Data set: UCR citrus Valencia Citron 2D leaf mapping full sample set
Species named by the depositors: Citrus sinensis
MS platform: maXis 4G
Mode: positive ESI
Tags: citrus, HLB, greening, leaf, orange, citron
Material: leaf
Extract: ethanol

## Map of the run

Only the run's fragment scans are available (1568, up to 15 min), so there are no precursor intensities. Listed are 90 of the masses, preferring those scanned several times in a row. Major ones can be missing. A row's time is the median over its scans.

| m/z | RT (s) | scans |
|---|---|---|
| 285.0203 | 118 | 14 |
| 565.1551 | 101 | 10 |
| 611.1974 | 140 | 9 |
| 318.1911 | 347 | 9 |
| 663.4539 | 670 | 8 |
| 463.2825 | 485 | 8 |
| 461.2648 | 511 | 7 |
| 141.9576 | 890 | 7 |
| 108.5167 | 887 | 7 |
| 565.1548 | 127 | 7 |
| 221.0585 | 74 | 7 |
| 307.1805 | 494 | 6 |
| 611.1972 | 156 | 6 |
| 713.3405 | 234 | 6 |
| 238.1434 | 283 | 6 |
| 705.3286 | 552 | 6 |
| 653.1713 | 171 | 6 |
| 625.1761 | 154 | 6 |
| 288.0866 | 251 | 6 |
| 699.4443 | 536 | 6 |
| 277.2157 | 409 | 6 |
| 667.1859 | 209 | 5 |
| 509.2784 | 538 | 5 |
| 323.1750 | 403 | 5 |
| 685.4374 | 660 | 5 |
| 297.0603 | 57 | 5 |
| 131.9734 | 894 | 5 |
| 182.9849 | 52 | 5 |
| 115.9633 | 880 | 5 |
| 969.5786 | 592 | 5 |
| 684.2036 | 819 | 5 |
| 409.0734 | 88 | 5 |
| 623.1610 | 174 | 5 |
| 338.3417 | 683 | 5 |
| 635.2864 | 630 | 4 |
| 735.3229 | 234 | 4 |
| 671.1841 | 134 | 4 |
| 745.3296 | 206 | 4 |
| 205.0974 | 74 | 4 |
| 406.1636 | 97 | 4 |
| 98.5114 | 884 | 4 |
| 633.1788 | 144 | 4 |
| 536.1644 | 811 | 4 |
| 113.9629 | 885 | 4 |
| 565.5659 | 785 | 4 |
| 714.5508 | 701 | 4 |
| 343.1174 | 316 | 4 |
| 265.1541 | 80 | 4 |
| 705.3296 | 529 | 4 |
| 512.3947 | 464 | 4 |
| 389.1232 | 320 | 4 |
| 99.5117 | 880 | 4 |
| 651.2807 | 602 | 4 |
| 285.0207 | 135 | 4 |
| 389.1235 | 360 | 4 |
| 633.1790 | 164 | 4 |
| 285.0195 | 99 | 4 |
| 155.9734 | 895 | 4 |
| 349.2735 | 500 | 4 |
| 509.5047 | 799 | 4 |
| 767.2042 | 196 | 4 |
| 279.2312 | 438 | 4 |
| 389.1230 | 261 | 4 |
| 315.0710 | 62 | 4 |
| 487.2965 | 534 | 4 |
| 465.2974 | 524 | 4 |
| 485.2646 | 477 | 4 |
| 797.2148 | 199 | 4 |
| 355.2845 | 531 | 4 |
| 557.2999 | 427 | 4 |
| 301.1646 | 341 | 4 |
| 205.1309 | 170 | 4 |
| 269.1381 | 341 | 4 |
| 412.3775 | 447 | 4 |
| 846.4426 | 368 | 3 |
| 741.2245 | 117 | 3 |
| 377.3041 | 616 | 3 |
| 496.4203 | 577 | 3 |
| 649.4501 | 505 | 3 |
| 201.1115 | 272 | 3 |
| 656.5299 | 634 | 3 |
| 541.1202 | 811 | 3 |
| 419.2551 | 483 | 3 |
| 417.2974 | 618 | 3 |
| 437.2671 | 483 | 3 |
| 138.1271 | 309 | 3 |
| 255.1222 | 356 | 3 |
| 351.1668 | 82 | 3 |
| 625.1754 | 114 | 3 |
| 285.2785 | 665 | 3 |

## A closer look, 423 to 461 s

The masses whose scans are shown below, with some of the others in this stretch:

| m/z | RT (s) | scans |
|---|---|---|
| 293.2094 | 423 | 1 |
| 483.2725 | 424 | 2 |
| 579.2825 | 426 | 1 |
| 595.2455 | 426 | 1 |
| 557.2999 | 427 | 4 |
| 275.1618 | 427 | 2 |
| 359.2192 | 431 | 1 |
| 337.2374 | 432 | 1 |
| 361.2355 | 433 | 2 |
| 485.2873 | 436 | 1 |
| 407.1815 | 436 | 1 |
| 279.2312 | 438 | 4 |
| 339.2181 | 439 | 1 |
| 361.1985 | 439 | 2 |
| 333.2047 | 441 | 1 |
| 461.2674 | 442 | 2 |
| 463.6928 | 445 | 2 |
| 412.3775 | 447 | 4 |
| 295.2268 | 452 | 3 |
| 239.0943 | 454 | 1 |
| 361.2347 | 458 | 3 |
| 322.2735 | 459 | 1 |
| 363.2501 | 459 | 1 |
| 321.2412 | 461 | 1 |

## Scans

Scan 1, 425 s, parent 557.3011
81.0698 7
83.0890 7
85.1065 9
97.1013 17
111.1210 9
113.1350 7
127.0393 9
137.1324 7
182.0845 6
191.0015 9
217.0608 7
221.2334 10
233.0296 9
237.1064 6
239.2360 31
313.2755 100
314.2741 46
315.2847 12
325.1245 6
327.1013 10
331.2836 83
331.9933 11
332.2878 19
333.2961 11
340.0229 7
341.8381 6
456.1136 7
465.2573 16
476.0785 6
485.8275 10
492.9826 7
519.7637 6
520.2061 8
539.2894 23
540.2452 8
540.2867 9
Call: Probably SQMG 16:0, C25H48O11S, as [M+H]+.
Peaks: 81.0698 C6H9+; 97.1013 C7H13+; 127.0393 C6H7O3+; 137.1324 C10H17+; 233.0296 C8H9O8+; 239.2360 C16H31O+; 313.2755 C19H37O3+; 331.2836 C19H39O4+; 333.2961 C19H41O4+; 539.2894 C25H47O10S+ loss of H2O

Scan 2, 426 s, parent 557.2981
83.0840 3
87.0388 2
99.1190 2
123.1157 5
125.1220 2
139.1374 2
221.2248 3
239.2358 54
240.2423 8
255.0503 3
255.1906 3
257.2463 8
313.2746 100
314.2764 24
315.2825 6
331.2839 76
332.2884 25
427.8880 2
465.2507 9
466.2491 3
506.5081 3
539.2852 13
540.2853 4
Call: Ion C25H49O11S+, likely [M+H]+ of C25H48O11S; structure open. Likely class: Glycerolipids.
Peaks: 123.1157 C9H15+; 239.2358 C16H31O+; 257.2463 C16H33O2+; 313.2746 C19H37O3+; 331.2839 C19H39O4+; 465.2507 C22H41O8S+ loss of C3H8O3; 539.2852 C25H47O10S+ loss of H2O

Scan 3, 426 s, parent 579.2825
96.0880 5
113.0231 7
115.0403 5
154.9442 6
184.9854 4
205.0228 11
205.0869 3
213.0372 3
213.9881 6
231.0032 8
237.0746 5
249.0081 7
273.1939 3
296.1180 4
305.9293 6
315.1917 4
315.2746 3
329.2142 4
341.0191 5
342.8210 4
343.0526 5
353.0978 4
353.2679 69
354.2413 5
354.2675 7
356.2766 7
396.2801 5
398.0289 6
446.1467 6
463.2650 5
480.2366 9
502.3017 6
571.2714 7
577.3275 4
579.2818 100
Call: Elutes with scan 1, and together they fit one molecule, C25H48O11S, as [M+H]+ there and [M+Na]+ here. So this ion is probably C25H48NaO11S+.
Peaks: 113.0231 C5H5O3+; 205.0869 C12H13O3+; 329.2142 C18H33O3S+; 579.2818 precursor

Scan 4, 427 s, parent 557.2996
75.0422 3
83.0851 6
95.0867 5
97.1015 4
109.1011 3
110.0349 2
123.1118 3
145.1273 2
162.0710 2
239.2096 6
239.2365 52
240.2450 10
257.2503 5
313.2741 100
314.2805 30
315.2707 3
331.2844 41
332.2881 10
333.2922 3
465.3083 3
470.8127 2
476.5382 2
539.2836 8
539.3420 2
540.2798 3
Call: Ion C25H49O11S+, likely [M+H]+ of C25H48O11S; structure open. Likely class: Glycerolipids.
Peaks: 83.0851 C6H11+; 239.2365 C16H31O+; 313.2741 C19H37O3+; 331.2844 C19H39O4+; 539.2836 C25H47O10S+ loss of H2O

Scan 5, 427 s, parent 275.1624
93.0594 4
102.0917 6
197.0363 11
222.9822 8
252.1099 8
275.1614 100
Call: Ion formula C15H24NaO3+; adduct and structure open. Another ion of the same compound would help confirm this.

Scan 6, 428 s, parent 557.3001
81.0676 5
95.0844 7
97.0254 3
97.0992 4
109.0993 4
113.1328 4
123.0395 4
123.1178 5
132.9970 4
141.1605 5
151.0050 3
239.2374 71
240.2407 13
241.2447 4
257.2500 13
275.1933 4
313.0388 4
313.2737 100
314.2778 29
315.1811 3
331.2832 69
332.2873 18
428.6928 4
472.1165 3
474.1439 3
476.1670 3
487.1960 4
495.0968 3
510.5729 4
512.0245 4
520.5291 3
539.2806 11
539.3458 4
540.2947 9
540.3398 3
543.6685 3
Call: Ion C25H49O11S+, likely [M+H]+ of C25H48O11S; structure open. Likely class: Glycerolipids.
Peaks: 95.0844 C7H11+; 113.1328 C8H17+; 123.1178 C9H15+; 239.2374 C16H31O+; 313.2737 C19H37O3+; 331.2832 C19H39O4+

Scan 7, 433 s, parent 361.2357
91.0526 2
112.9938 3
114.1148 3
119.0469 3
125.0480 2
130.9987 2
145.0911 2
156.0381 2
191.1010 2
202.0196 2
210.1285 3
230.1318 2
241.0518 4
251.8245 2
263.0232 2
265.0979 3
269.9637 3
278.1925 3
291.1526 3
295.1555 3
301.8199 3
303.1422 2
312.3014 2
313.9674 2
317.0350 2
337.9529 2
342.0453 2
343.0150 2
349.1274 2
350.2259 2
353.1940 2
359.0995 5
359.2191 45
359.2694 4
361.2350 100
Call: Ion formula probably C20H34NaO4+. A better scan would help confirm this.

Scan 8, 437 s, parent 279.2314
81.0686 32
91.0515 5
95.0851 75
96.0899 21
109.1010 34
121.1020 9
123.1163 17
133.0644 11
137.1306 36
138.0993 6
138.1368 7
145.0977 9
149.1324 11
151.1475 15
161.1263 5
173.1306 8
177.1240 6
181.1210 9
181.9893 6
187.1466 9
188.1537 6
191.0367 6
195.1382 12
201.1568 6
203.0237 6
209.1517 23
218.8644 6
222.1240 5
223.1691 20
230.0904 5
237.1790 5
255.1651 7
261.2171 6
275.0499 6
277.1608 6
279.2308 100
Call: Ion formula C18H31O2+; adduct and structure open. Likely class: Fatty Acyls.
Peaks: 81.0686 C6H9+ loss of C12H22O2; 95.0851 C7H11+ loss of C11H20O2; 109.1010 C8H13+ loss of C10H18O2; 121.1020 C9H13+ loss of C9H18O2; 123.1163 C9H15+ loss of C9H16O2; 133.0644 C9H9O+; 149.1324 C11H17+ loss of C7H14O2; 151.1475 C11H19+ loss of C7H12O2; 181.1210 C11H17O2+ loss of C7H14; 195.1382 C12H19O2+ loss of C6H12; 209.1517 C13H21O2+ loss of C5H10; 223.1691 C14H23O2+ loss of C4H8; 279.2308 precursor

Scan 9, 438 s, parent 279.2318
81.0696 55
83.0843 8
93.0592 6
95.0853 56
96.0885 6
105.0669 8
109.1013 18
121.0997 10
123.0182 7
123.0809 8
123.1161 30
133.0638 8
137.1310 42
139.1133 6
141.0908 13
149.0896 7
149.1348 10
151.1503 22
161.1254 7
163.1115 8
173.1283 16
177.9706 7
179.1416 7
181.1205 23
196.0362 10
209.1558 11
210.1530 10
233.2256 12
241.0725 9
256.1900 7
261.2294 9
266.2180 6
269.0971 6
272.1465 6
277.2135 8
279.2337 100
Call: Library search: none. Candidate ion formulas, none certain: C18H31O2+, score 0.78. Assuming C18H31O2+: assigned ions: 233.2256 C17H29+, 181.1205 C11H17O2+, 179.1416 C12H19O+, 163.1115 C11H15O+, 141.0908 C8H13O2+, 137.1310 C10H17+, 133.0638 C9H9O+, 123.1161 C9H15+, 123.0809 C8H11O+, 121.0997 C9H13+, 109.1013 C8H13+, 95.0853 C7H11+, 83.0843 C6H11+, 81.0696 C6H9+. Precursor loses CH2O2 to 233.2256.

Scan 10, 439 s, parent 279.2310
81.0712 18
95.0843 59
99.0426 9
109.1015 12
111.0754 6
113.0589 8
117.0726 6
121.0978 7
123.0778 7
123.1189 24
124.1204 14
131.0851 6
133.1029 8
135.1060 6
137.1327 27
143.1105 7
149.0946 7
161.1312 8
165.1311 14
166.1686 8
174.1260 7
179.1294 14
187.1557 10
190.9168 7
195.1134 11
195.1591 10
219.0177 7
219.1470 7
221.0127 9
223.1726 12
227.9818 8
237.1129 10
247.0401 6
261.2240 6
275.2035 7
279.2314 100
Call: Ion formula C18H31O2+; adduct and structure open.

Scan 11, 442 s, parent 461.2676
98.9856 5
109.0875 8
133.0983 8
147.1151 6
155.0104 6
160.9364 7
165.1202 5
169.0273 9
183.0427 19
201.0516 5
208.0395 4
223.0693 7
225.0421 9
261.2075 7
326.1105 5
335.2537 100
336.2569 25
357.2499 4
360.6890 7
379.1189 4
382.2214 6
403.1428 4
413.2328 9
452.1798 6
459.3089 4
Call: Ion formula probably C23H42O7P+. A better scan would help confirm this.

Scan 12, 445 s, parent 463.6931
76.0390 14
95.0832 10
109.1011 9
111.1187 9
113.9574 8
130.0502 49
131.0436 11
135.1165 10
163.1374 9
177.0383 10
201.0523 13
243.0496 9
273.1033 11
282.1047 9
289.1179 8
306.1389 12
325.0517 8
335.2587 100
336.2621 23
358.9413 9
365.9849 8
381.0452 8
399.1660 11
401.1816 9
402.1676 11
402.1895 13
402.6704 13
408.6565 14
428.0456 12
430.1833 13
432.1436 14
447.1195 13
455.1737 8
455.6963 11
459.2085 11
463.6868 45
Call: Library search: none. No formula scored well. Low-mass fragments fit 135.1165 C10H15+, 109.1011 C8H13+, 76.0390 C2H6NO2+.

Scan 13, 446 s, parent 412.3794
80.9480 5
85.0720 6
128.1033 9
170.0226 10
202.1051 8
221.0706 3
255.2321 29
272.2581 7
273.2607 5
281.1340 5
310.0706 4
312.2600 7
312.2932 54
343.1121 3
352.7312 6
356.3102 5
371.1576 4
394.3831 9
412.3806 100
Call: Ion formula C25H50NO3+; adduct and structure open. A better scan would help confirm this.

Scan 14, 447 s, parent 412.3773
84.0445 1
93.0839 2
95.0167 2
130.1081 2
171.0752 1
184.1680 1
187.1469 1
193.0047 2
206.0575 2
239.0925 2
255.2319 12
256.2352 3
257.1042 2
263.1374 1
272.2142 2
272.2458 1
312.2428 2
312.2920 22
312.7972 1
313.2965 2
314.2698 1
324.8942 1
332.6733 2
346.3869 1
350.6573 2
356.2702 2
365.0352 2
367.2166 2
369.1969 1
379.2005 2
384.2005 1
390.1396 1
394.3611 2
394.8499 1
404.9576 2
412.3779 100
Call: Ion formula probably C25H50NO3+.

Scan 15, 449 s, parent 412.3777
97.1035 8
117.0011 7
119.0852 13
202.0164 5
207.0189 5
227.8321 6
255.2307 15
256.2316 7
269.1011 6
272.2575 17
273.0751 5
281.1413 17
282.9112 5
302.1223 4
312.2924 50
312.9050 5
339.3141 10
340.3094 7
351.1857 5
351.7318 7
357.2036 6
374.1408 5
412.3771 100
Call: Ion formula C25H50NO3+; adduct and structure open. A better scan would help confirm this.

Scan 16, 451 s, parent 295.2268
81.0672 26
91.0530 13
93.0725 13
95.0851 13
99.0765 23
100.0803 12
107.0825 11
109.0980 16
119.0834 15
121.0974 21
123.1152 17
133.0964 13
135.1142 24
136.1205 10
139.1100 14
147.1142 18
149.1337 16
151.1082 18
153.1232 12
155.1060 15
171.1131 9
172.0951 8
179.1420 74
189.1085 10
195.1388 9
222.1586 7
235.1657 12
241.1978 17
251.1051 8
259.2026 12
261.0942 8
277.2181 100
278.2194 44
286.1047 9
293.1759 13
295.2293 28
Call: Ion formula C18H31O3+; adduct and structure open. A better scan would help confirm this.

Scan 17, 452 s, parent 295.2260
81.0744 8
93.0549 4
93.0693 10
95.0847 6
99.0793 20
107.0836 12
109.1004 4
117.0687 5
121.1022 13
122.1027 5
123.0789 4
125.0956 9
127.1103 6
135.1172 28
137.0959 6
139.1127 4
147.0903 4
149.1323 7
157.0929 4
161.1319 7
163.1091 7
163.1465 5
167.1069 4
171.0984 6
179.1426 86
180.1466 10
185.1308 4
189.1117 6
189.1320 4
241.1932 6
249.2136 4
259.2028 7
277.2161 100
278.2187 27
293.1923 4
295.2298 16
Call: Ion C18H31O3+, likely [M+H]+ of C18H30O3; structure open.
Peaks: 93.0549 C3H9O3+; 93.0693 C7H9+; 95.0847 C7H11+; 99.0793 C6H11O+ loss of C12H20O2; 109.1004 C8H13+ loss of C10H18O3; 117.0687 C9H9+; 121.1022 C9H13+ loss of C9H18O3; 123.0789 C8H11O+ loss of C10H20O2; 125.0956 C8H13O+ loss of C10H18O2; 127.1103 C8H15O+ loss of C10H16O2; 135.1172 C10H15+ loss of C8H16O3; 137.0959 C9H13O+ loss of C9H18O2; 149.1323 C11H17+ loss of C7H14O3; 161.1319 C12H17+ loss of C6H14O3; 163.1465 C12H19+ loss of C6H12O3; 179.1426 C12H19O+ loss of C6H12O2; 241.1932 C18H25+ loss of 3 H2O; 259.2028 C18H27O+ loss of 2 H2O; 277.2161 C18H29O2+ loss of H2O

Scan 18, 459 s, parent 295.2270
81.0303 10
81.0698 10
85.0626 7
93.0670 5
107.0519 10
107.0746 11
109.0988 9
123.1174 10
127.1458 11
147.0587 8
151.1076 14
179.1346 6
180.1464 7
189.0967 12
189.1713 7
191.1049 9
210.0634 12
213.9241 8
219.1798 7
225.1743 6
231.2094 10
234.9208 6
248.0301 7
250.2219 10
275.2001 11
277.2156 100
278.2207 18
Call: Ion formula C18H31O3+; adduct and structure open.
Peaks: 81.0698 C6H9+; 123.1174 C9H15+ loss of C9H16O3; 231.2094 C17H27+ loss of CH2O2 + H2O; 277.2156 C18H29O2+ loss of H2O

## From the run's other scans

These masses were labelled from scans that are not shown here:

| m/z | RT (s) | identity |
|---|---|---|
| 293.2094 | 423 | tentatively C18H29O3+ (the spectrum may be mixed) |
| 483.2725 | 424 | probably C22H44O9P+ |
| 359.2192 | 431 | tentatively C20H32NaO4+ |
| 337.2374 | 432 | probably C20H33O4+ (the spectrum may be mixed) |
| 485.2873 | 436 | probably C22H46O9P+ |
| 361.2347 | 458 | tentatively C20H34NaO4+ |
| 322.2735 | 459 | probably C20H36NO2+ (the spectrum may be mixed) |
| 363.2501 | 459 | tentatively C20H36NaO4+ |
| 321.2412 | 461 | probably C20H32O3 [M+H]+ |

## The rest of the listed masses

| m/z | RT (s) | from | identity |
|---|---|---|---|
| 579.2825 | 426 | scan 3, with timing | probably [M+Na]+ of the molecule that gives 557.2999 (likely SQMG 16:0) |
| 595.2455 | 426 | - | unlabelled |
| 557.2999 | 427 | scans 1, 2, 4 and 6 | likely SQMG 16:0, C25H48O11S [M+H]+ |
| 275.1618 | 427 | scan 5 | probably C15H24NaO3+ |
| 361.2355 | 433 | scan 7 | tentatively C20H34NaO4+ |
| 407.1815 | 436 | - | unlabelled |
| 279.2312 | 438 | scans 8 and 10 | C18H31O2+ |
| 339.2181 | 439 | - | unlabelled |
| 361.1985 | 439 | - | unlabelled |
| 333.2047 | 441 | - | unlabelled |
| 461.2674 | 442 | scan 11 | tentatively C23H42O7P+ |
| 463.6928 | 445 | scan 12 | unlabelled |
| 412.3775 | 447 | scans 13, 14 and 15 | probably C25H50NO3+ |
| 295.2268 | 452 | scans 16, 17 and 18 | probably C18H30O3 [M+H]+ |
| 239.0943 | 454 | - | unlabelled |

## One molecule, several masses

- At 427 s, 2 masses probably come from one molecule, likely SQMG 16:0 (C25H48O11S): 557.2999 [M+H]+ and 579.2825 [M+Na]+.